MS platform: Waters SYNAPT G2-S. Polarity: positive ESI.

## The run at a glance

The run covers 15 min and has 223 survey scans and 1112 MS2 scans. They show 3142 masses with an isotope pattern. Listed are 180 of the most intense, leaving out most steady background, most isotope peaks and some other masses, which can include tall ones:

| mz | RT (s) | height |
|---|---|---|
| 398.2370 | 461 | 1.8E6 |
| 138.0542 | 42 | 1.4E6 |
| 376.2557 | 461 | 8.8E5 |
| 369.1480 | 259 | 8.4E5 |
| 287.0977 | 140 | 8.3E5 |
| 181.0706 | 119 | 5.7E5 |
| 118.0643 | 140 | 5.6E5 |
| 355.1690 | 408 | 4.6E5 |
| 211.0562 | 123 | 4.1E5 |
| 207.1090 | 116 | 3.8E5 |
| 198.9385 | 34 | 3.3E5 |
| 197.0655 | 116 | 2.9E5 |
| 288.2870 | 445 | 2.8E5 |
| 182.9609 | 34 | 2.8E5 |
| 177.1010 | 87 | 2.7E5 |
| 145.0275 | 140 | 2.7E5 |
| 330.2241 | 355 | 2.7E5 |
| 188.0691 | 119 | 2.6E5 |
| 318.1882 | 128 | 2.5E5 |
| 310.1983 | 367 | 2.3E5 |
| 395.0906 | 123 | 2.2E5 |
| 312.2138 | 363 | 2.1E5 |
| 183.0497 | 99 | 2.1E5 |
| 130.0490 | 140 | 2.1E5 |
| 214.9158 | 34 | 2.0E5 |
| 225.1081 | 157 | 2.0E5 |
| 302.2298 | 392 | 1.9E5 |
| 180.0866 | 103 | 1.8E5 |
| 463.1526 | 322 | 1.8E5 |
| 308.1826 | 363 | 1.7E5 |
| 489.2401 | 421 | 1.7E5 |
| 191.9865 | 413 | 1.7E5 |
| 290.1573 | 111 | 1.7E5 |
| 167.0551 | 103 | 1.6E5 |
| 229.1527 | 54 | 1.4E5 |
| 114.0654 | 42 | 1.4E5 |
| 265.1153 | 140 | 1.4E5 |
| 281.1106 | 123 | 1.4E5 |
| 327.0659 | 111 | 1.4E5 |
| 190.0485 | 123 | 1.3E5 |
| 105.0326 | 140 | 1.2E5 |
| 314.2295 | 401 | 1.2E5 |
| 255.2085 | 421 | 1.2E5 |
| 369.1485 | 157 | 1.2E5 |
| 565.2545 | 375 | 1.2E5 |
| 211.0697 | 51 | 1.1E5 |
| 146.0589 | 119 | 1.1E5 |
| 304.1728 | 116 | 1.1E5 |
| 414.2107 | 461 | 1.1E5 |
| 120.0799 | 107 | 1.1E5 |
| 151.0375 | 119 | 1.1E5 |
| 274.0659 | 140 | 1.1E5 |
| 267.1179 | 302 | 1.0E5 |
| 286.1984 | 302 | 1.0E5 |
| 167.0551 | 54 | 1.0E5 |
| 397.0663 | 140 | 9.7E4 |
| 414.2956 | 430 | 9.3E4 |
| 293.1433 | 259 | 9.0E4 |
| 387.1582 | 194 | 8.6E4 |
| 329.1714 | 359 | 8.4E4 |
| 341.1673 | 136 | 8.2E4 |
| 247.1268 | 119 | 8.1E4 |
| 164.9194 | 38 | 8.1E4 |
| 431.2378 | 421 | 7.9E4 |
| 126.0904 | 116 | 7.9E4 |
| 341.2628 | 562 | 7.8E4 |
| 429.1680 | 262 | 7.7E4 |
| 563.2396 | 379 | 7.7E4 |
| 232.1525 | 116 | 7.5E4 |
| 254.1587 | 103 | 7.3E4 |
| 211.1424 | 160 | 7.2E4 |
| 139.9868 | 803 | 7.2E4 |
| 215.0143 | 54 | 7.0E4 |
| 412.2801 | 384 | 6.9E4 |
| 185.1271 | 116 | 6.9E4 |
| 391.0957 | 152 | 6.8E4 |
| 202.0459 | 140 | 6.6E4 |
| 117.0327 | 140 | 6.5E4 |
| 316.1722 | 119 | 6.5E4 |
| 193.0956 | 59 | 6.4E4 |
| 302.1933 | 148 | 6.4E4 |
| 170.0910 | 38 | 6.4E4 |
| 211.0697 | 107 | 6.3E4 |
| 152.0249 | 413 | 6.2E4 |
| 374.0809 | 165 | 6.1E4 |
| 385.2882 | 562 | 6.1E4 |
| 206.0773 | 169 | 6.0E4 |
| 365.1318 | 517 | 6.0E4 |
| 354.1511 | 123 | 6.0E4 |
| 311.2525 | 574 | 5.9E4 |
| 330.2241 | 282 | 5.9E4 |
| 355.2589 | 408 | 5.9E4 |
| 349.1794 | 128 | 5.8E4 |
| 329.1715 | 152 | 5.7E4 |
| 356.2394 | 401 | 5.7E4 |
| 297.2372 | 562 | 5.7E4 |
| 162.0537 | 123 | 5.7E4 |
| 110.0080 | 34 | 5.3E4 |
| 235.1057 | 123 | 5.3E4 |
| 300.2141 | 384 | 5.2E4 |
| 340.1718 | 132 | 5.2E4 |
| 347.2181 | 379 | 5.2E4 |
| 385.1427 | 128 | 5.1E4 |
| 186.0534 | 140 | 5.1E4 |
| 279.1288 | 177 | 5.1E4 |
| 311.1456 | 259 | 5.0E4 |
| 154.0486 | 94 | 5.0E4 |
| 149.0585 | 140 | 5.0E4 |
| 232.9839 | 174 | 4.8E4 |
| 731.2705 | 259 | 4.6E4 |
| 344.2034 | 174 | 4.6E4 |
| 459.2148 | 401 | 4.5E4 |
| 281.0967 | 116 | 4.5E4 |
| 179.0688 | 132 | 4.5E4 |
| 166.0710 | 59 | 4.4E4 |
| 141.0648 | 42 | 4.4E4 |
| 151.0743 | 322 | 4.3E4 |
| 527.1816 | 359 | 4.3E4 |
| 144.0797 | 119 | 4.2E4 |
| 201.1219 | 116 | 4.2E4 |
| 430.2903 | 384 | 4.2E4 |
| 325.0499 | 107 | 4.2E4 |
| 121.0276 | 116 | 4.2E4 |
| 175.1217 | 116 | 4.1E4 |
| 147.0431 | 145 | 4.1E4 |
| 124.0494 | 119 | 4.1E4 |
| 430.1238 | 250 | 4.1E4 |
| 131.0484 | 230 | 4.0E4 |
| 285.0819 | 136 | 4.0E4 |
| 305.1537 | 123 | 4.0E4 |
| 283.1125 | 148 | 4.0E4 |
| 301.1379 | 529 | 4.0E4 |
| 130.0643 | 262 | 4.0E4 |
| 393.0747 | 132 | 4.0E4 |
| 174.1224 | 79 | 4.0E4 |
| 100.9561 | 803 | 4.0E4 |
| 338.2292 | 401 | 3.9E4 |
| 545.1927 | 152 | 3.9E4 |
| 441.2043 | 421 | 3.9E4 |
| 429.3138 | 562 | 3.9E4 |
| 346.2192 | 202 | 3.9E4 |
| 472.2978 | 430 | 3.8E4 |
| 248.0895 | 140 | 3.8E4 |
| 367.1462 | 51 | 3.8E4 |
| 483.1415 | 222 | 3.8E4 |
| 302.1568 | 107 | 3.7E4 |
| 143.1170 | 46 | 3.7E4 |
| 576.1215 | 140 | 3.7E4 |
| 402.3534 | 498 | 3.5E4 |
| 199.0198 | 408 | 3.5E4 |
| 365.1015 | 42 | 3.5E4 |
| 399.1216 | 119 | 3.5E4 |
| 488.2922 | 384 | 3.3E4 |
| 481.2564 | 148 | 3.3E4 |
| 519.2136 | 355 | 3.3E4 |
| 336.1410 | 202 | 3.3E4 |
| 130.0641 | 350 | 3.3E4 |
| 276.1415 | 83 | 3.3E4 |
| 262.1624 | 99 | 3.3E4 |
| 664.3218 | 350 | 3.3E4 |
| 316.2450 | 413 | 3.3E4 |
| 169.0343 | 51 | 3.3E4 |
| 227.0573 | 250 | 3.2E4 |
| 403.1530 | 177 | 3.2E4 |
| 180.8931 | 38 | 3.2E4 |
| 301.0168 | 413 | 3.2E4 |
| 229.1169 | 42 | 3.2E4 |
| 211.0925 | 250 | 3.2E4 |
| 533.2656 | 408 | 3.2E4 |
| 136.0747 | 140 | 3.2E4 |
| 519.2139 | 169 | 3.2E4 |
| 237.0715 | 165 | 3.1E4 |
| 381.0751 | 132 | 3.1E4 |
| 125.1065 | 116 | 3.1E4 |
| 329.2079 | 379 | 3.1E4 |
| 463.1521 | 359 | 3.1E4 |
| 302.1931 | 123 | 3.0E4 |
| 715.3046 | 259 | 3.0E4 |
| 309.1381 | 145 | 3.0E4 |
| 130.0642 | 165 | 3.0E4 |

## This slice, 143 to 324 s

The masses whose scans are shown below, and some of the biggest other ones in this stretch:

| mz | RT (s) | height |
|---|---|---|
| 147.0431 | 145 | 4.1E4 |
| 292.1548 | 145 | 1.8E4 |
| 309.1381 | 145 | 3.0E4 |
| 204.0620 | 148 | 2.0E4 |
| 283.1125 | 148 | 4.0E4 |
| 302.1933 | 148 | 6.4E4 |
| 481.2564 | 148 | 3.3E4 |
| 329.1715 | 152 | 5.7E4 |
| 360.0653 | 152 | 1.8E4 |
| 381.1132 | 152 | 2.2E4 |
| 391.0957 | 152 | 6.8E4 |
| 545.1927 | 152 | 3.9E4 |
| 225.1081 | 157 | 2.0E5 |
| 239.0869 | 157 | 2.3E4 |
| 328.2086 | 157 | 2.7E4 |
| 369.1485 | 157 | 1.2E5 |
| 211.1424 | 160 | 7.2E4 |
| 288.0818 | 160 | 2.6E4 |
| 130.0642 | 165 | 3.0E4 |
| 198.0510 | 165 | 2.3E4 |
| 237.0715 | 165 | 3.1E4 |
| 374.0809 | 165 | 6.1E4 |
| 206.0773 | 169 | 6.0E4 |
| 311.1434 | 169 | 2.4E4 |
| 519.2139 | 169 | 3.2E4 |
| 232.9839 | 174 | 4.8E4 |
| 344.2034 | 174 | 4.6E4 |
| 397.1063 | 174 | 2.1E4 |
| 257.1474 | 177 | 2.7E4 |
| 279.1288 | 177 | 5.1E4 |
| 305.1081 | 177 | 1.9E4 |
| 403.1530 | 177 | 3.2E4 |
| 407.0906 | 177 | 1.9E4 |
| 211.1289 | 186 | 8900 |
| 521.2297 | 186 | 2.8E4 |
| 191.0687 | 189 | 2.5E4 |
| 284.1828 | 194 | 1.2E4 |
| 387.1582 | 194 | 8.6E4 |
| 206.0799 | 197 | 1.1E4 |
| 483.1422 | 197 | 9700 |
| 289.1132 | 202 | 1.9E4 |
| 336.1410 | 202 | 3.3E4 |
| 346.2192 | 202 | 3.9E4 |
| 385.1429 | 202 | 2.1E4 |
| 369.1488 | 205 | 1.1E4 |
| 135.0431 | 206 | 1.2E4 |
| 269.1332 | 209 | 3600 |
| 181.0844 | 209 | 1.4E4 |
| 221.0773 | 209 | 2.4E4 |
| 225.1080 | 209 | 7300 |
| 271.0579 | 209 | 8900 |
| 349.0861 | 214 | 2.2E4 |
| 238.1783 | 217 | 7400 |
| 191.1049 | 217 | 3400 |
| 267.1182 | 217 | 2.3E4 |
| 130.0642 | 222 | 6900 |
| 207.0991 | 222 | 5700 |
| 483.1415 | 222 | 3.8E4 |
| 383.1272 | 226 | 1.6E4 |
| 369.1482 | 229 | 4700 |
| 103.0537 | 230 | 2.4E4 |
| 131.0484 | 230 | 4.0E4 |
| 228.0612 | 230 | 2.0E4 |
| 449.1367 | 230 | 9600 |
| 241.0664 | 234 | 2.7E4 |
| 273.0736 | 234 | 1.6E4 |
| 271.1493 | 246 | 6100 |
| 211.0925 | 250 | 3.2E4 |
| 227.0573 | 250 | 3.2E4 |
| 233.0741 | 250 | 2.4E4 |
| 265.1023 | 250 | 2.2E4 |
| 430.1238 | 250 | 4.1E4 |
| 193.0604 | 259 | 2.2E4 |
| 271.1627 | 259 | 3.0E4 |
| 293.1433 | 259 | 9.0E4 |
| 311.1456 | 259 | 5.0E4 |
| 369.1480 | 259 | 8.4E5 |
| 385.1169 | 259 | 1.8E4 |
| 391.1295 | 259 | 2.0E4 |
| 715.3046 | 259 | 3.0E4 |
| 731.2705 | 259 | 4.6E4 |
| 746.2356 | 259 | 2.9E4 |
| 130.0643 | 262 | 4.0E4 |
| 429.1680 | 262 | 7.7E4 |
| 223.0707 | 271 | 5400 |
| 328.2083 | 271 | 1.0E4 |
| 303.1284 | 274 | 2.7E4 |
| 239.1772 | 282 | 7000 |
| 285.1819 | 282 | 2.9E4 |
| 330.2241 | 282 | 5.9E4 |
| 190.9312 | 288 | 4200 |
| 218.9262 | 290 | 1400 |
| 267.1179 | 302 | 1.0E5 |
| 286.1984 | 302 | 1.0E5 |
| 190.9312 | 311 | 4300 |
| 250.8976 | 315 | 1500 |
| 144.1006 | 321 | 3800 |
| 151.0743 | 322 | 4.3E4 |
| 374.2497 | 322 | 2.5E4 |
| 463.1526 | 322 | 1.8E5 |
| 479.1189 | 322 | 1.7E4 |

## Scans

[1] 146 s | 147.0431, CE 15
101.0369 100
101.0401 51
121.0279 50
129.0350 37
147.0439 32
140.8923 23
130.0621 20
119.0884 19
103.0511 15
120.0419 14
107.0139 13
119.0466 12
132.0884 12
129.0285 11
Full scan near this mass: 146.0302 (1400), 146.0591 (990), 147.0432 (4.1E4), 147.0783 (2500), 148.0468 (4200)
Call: Tentative composition C9H7O2+.

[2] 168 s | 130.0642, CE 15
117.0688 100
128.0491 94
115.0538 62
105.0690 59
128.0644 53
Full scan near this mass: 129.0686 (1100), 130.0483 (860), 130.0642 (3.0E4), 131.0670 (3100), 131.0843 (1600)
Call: Tentative composition C9H8N+. Much of the strong signal is not assigned to this ion.

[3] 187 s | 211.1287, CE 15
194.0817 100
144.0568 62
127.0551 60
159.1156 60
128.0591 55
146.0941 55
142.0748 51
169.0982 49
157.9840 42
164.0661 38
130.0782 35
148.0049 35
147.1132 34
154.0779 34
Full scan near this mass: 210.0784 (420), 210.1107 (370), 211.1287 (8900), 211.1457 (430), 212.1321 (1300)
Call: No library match. Formula: undetermined. Precursor loses CH2O2 + H2O to 147.1132.

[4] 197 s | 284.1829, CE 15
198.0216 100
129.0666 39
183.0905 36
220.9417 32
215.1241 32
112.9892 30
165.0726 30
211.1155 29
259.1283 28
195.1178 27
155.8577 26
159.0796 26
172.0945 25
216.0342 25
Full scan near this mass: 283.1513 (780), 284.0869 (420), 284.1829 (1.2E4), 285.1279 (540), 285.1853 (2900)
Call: Tentative composition C15H26NO4+. A better scan would help confirm this. Much of the strong signal is not assigned to this ion.

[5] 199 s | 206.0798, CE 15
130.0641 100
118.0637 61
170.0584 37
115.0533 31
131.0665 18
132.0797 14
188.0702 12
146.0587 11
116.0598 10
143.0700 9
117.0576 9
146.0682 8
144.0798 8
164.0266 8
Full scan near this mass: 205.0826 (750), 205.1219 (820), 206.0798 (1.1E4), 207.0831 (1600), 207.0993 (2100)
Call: [M+H]+ of C11H11NO3, probably Indolelactic acid, O=C(O)C(O)Cc1c[nH]c2ccccc12. Confidence 0.86. Likely class: Indoles and derivatives.
Possible structures for C11H11NO3 [M+H]+ (probability): Indolelactic acid, O=C(O)C(O)Cc1c[nH]c2ccccc12, p=86% | none of these, p=14%

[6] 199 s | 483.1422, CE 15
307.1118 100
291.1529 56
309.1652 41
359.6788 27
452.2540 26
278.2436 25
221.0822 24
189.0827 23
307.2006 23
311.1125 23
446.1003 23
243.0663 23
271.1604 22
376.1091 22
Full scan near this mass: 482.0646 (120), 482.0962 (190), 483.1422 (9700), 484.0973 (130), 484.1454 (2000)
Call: Tentative composition C20H28NaO12+. A better scan would help confirm this. Much of the strong signal is not assigned to this ion.

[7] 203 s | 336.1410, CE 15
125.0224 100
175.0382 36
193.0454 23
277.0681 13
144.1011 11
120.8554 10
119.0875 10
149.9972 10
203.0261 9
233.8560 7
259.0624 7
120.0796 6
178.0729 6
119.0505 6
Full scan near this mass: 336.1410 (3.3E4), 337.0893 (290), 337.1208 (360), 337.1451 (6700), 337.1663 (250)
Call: Tentative composition C21H20NO3+. The selected precursor is its M+2 isotope peak. Confidence 0.66.

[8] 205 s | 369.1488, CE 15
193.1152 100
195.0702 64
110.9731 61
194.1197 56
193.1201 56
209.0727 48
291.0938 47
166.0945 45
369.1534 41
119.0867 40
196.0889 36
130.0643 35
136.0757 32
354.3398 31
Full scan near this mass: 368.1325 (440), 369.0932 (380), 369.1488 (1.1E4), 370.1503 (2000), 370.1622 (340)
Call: Tentative composition C16H26NaO8+. A better scan would help confirm this. Much of the strong signal is not assigned to this ion.

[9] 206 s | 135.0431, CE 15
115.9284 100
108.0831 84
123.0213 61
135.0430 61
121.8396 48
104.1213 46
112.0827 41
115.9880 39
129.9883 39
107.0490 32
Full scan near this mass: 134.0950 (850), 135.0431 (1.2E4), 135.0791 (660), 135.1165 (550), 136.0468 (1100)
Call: The ion is C8H7O2+. A better scan would help confirm this. Much of the strong signal is not assigned to this ion.

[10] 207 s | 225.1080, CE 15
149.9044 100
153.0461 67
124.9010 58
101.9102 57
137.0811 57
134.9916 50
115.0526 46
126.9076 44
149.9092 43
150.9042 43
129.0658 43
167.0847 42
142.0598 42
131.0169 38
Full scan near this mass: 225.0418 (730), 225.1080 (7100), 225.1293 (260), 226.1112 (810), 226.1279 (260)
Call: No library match. Formula: undetermined. Fragments with one fitting formula: 142.0598 C5H8N3O2+.

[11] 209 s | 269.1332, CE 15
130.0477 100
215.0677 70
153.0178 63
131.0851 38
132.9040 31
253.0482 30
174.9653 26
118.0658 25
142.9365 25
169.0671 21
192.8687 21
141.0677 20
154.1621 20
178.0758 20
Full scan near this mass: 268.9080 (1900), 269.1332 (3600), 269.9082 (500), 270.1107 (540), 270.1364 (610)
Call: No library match. Formula: undetermined. Fragments with one fitting formula: 118.0658 C8H8N+. The spectrum may be mixed.

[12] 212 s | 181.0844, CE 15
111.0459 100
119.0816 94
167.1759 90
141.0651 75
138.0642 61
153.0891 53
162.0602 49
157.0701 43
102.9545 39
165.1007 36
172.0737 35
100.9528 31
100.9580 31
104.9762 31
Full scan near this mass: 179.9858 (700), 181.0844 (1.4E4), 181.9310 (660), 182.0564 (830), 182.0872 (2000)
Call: The ion is C10H13O3+. A better scan would help confirm this. Much of the strong signal is not assigned to this ion.

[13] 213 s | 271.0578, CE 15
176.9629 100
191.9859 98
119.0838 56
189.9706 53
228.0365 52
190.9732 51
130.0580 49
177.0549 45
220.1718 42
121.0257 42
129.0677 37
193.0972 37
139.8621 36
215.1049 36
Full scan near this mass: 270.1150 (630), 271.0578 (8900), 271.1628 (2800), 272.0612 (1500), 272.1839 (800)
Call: Tentative composition C13H12NaO5+. This ion alone may not settle the call. Much of the strong signal is not assigned to this ion.

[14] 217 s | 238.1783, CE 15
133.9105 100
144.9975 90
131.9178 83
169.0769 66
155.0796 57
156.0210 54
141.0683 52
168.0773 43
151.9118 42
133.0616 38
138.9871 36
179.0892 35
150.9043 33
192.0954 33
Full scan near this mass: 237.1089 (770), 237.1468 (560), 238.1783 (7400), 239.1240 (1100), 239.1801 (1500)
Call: Tentative composition C14H24NO2+. A better scan would help confirm this. Much of the strong signal is not assigned to this ion.

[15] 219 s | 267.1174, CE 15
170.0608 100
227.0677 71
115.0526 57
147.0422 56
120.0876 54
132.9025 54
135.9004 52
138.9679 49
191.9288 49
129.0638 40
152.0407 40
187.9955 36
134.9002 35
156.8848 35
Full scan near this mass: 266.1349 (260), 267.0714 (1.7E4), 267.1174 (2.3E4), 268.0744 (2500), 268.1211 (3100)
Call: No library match. Formula: undetermined.

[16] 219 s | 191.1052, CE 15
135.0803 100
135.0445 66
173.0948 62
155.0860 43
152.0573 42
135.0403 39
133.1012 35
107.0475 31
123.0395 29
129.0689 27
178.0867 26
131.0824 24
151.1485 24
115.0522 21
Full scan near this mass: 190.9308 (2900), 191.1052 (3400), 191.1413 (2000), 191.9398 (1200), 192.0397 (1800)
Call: The ion is C12H15O2+. A better scan would help confirm this. Confidence 0.95. The spectrum may be mixed.
Possible structures for C12H14O2 [M+H]+ (probability): Ligustilide, CCCC=C1OC(=O)C2=C1CCC=C2, p=45% | 6-methoxy-3,3-dimethyl-2H-inden-1-one, COc1ccc2c(c1)C(=O)CC2(C)C, p=4% | 7-methoxy-3,3-dimethyl-2H-inden-1-one, COc1cccc2c1C(=O)CC2(C)C, p=3% | none of these, p=48%

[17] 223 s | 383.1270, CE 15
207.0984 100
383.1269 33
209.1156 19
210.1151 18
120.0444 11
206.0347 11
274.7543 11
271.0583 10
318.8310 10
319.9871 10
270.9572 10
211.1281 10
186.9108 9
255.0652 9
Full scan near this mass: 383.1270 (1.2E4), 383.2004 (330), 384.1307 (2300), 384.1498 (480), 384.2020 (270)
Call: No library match. Formula candidates: C17H23N2O6S+ 0.10.

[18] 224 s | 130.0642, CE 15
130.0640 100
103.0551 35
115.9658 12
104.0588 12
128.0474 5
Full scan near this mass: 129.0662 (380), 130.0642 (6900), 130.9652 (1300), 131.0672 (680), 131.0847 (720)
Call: Tentative composition C9H8N+. Confidence 0.54.

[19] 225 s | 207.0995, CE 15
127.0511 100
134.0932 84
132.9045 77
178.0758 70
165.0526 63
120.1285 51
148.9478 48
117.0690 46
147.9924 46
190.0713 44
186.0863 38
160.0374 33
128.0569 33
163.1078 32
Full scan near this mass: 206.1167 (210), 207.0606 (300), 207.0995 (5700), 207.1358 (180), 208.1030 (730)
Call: Tentative composition C12H15O3+. A better scan would help confirm this. Much of the strong signal is not assigned to this ion.

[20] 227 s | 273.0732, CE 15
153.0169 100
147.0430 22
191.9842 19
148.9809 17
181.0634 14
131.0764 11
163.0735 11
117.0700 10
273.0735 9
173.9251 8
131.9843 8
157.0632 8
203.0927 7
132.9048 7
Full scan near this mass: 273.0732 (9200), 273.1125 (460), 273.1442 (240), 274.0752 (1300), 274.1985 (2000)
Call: The ion is C15H13O5+. A better scan would help confirm this.

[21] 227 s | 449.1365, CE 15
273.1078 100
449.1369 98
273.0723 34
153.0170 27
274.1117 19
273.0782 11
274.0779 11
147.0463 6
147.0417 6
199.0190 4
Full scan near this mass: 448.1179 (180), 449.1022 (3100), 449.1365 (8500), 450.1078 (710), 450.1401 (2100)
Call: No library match. Formula candidates: C21H25N2O7S+ 0.14.

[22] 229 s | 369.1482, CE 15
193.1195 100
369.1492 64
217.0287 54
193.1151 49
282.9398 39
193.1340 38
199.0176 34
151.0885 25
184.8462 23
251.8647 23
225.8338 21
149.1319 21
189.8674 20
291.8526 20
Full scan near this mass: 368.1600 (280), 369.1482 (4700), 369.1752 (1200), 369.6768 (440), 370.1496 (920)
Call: Tentative composition C16H26NaO8+. A better scan would help confirm this. Much of the strong signal is not assigned to this ion.

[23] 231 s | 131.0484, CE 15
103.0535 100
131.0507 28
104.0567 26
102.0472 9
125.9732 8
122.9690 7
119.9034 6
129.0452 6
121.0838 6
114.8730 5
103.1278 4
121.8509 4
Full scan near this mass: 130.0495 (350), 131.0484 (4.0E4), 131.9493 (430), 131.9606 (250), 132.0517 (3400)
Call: The ion is C9H7O+. A better scan would help confirm this. Confidence 0.97.
Possible structures for C9H8O2 [M+H-H2O]+ (probability): Cinnamic acid, O=C(O)C=Cc1ccccc1, p=18% | none of these, p=82%

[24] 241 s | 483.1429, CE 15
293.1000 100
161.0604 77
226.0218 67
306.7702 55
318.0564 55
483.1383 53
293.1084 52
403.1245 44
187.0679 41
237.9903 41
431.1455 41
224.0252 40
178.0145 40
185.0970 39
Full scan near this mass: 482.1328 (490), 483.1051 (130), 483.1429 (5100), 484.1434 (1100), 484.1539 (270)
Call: Tentative composition C20H28NaO12+. A better scan would help confirm this.

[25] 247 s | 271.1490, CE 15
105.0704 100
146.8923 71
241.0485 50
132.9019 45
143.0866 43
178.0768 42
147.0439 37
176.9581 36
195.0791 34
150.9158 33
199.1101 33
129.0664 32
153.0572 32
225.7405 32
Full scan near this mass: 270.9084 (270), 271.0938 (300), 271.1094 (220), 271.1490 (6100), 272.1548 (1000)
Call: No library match. Formula: undetermined. Fragments with one fitting formula: 143.0866 C11H11+, 105.0704 C8H9+.

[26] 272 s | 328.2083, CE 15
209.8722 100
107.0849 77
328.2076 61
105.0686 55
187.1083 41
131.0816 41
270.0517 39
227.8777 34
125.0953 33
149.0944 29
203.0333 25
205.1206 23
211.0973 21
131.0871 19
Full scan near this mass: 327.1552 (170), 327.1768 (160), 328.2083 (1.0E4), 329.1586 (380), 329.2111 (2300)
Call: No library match. Formula: undetermined.

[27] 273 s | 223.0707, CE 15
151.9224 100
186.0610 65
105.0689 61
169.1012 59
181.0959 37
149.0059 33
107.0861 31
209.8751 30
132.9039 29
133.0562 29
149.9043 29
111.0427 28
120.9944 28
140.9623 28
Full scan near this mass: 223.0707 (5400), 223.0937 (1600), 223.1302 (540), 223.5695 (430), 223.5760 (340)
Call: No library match. Formula: undetermined.

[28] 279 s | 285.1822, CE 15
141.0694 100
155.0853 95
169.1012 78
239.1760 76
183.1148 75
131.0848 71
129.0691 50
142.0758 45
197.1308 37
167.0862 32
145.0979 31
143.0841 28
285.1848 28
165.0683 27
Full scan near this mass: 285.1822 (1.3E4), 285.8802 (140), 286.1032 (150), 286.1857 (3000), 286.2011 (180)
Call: Tentative composition C19H25O2+. A better scan would help confirm this.

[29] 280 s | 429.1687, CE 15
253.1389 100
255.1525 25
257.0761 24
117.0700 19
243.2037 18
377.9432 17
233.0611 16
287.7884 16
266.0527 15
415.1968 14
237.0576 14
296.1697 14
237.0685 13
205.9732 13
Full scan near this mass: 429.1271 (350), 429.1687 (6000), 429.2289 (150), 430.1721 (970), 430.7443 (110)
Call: Tentative composition C18H30NaO10+. A better scan would help confirm this. Much of the strong signal is not assigned to this ion.

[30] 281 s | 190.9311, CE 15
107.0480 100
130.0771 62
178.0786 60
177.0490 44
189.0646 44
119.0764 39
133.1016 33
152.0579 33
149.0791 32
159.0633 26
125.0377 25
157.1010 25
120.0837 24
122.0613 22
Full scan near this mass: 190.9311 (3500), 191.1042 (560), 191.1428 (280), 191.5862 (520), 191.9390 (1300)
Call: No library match. Formula: undetermined. The spectrum may be mixed.

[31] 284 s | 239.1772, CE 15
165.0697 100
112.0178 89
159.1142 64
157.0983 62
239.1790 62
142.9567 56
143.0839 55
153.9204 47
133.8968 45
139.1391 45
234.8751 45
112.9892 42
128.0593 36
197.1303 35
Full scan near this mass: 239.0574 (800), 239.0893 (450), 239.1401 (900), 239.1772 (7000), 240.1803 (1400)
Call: The ion is C18H23+. Possibly formed in the source. Much of the strong signal is not assigned to this ion.

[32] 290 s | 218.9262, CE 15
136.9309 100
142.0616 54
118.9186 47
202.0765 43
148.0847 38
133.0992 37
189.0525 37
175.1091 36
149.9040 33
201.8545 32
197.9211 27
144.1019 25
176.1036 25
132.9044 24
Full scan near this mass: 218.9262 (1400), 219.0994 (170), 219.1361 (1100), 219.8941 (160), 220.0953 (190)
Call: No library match. Formula: undetermined. The spectrum may be mixed.

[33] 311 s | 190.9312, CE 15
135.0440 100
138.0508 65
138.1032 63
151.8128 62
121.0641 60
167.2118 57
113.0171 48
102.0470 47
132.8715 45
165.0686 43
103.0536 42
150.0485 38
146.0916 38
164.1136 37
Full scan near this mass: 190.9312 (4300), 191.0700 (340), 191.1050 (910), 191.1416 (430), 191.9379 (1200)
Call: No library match. Formula: undetermined.

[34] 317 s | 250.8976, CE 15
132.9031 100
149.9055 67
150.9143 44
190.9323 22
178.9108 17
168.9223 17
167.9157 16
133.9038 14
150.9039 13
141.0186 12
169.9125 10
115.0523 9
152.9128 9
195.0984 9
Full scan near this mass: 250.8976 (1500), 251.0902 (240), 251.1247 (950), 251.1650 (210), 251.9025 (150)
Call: Likely inorganic or metal-containing ion. Confidence 0.80. The spectrum may be mixed.

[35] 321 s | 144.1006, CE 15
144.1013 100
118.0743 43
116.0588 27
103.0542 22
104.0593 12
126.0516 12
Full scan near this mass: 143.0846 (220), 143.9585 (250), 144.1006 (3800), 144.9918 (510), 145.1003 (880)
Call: Tentative composition C7H14NO2+. A better scan would help confirm this.

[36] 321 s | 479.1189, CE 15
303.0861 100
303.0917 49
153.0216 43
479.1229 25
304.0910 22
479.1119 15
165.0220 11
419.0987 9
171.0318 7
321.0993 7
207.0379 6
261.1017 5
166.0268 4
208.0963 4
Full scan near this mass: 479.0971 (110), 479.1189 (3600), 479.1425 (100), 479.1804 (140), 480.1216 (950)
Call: Tentative composition C22H23O12+. This ion alone may not settle the call.

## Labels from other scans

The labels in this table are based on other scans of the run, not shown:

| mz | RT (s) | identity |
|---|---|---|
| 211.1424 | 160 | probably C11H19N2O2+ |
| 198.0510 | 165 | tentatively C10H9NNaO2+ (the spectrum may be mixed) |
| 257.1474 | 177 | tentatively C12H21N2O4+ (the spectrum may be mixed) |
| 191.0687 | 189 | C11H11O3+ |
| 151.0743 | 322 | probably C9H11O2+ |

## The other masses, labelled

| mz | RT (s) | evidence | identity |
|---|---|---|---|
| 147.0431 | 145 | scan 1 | tentatively C9H7O2+ |
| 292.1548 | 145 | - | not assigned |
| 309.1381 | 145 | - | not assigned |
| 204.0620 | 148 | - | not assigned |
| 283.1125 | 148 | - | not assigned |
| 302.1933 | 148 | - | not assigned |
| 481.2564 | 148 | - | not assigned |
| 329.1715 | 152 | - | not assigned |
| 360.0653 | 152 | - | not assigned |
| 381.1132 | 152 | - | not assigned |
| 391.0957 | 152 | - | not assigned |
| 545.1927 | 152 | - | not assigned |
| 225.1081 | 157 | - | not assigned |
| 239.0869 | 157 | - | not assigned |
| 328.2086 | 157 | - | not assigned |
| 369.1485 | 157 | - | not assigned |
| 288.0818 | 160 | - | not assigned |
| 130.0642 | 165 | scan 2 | tentatively C9H8N+ (the spectrum may be mixed) |
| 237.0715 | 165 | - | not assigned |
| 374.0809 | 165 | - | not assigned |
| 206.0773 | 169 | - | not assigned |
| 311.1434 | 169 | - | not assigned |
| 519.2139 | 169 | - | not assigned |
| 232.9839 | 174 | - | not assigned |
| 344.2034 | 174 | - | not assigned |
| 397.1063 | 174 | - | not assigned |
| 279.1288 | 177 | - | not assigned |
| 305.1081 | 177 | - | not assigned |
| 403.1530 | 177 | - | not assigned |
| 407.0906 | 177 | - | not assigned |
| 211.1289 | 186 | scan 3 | not assigned |
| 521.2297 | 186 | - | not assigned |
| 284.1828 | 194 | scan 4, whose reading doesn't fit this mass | not assigned |
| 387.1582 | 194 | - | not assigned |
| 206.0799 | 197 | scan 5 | likely Indolelactic acid, C11H11NO3 [M+H]+ |
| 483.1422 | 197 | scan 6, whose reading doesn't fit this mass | not assigned |
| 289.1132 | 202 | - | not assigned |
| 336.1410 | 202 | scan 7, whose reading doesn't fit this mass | not assigned |
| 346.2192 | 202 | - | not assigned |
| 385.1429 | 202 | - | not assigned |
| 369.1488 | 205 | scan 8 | tentatively C16H26NaO8+ (the spectrum may be mixed) |
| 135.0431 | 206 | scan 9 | probably C8H7O2+ (the spectrum may be mixed) |
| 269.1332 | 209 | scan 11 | not assigned |
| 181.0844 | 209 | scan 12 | probably C10H13O3+ (the spectrum may be mixed) |
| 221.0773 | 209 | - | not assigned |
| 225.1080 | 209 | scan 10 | not assigned |
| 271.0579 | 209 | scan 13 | tentatively C13H12NaO5+ (the spectrum may be mixed) |
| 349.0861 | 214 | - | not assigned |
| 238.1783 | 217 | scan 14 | tentatively C14H24NO2+ (the spectrum may be mixed) |
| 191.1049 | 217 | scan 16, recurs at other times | probably C12H15O2+ (the spectrum may be mixed) (perhaps background, or a peak's tail) |
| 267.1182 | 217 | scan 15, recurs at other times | not assigned (perhaps background, or a peak's tail) |
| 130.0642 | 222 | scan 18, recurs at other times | tentatively C9H8N+ (perhaps background, or a peak's tail) |
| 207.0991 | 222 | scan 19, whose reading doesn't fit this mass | not assigned |
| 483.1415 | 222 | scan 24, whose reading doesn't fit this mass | not assigned |
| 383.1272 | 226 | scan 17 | not assigned |
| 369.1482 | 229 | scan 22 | tentatively C16H26NaO8+ (the spectrum may be mixed) |
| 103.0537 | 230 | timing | probably an in-source fragment of the molecule that gives 131.0484 (C9H7O+) |
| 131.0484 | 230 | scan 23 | probably C9H7O+ |
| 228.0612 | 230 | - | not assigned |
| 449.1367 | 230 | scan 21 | not assigned |
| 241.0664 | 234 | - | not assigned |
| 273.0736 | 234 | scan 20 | probably C15H13O5+ |
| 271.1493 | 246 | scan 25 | not assigned |
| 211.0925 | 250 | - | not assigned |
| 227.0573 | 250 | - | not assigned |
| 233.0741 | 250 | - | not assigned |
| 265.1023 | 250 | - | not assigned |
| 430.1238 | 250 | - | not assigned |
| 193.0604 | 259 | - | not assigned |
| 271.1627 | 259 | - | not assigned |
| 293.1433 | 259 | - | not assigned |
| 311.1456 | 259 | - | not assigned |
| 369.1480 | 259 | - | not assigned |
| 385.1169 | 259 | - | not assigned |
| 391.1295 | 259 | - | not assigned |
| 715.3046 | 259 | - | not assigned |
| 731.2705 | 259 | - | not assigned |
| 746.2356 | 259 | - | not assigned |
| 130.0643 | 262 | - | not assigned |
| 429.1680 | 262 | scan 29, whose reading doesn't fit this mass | not assigned |
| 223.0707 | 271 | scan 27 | not assigned |
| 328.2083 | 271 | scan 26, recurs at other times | not assigned (perhaps background, or a peak's tail) |
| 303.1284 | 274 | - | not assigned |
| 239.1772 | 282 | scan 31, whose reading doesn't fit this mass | not assigned |
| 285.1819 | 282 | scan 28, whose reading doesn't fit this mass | not assigned |
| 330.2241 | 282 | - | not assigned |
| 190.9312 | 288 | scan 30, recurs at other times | not assigned (perhaps background, or a peak's tail) |
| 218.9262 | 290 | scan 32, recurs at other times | not assigned (perhaps background, or a peak's tail) |
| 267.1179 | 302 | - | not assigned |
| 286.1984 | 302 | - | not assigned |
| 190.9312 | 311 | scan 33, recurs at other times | not assigned (perhaps background, or a peak's tail) |
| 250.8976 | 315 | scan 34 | probably an inorganic or metal-containing ion |
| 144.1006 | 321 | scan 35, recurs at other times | tentatively C7H14NO2+ (perhaps background, or a peak's tail) |
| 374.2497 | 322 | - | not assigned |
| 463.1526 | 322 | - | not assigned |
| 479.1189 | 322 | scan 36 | tentatively C22H23O12+ |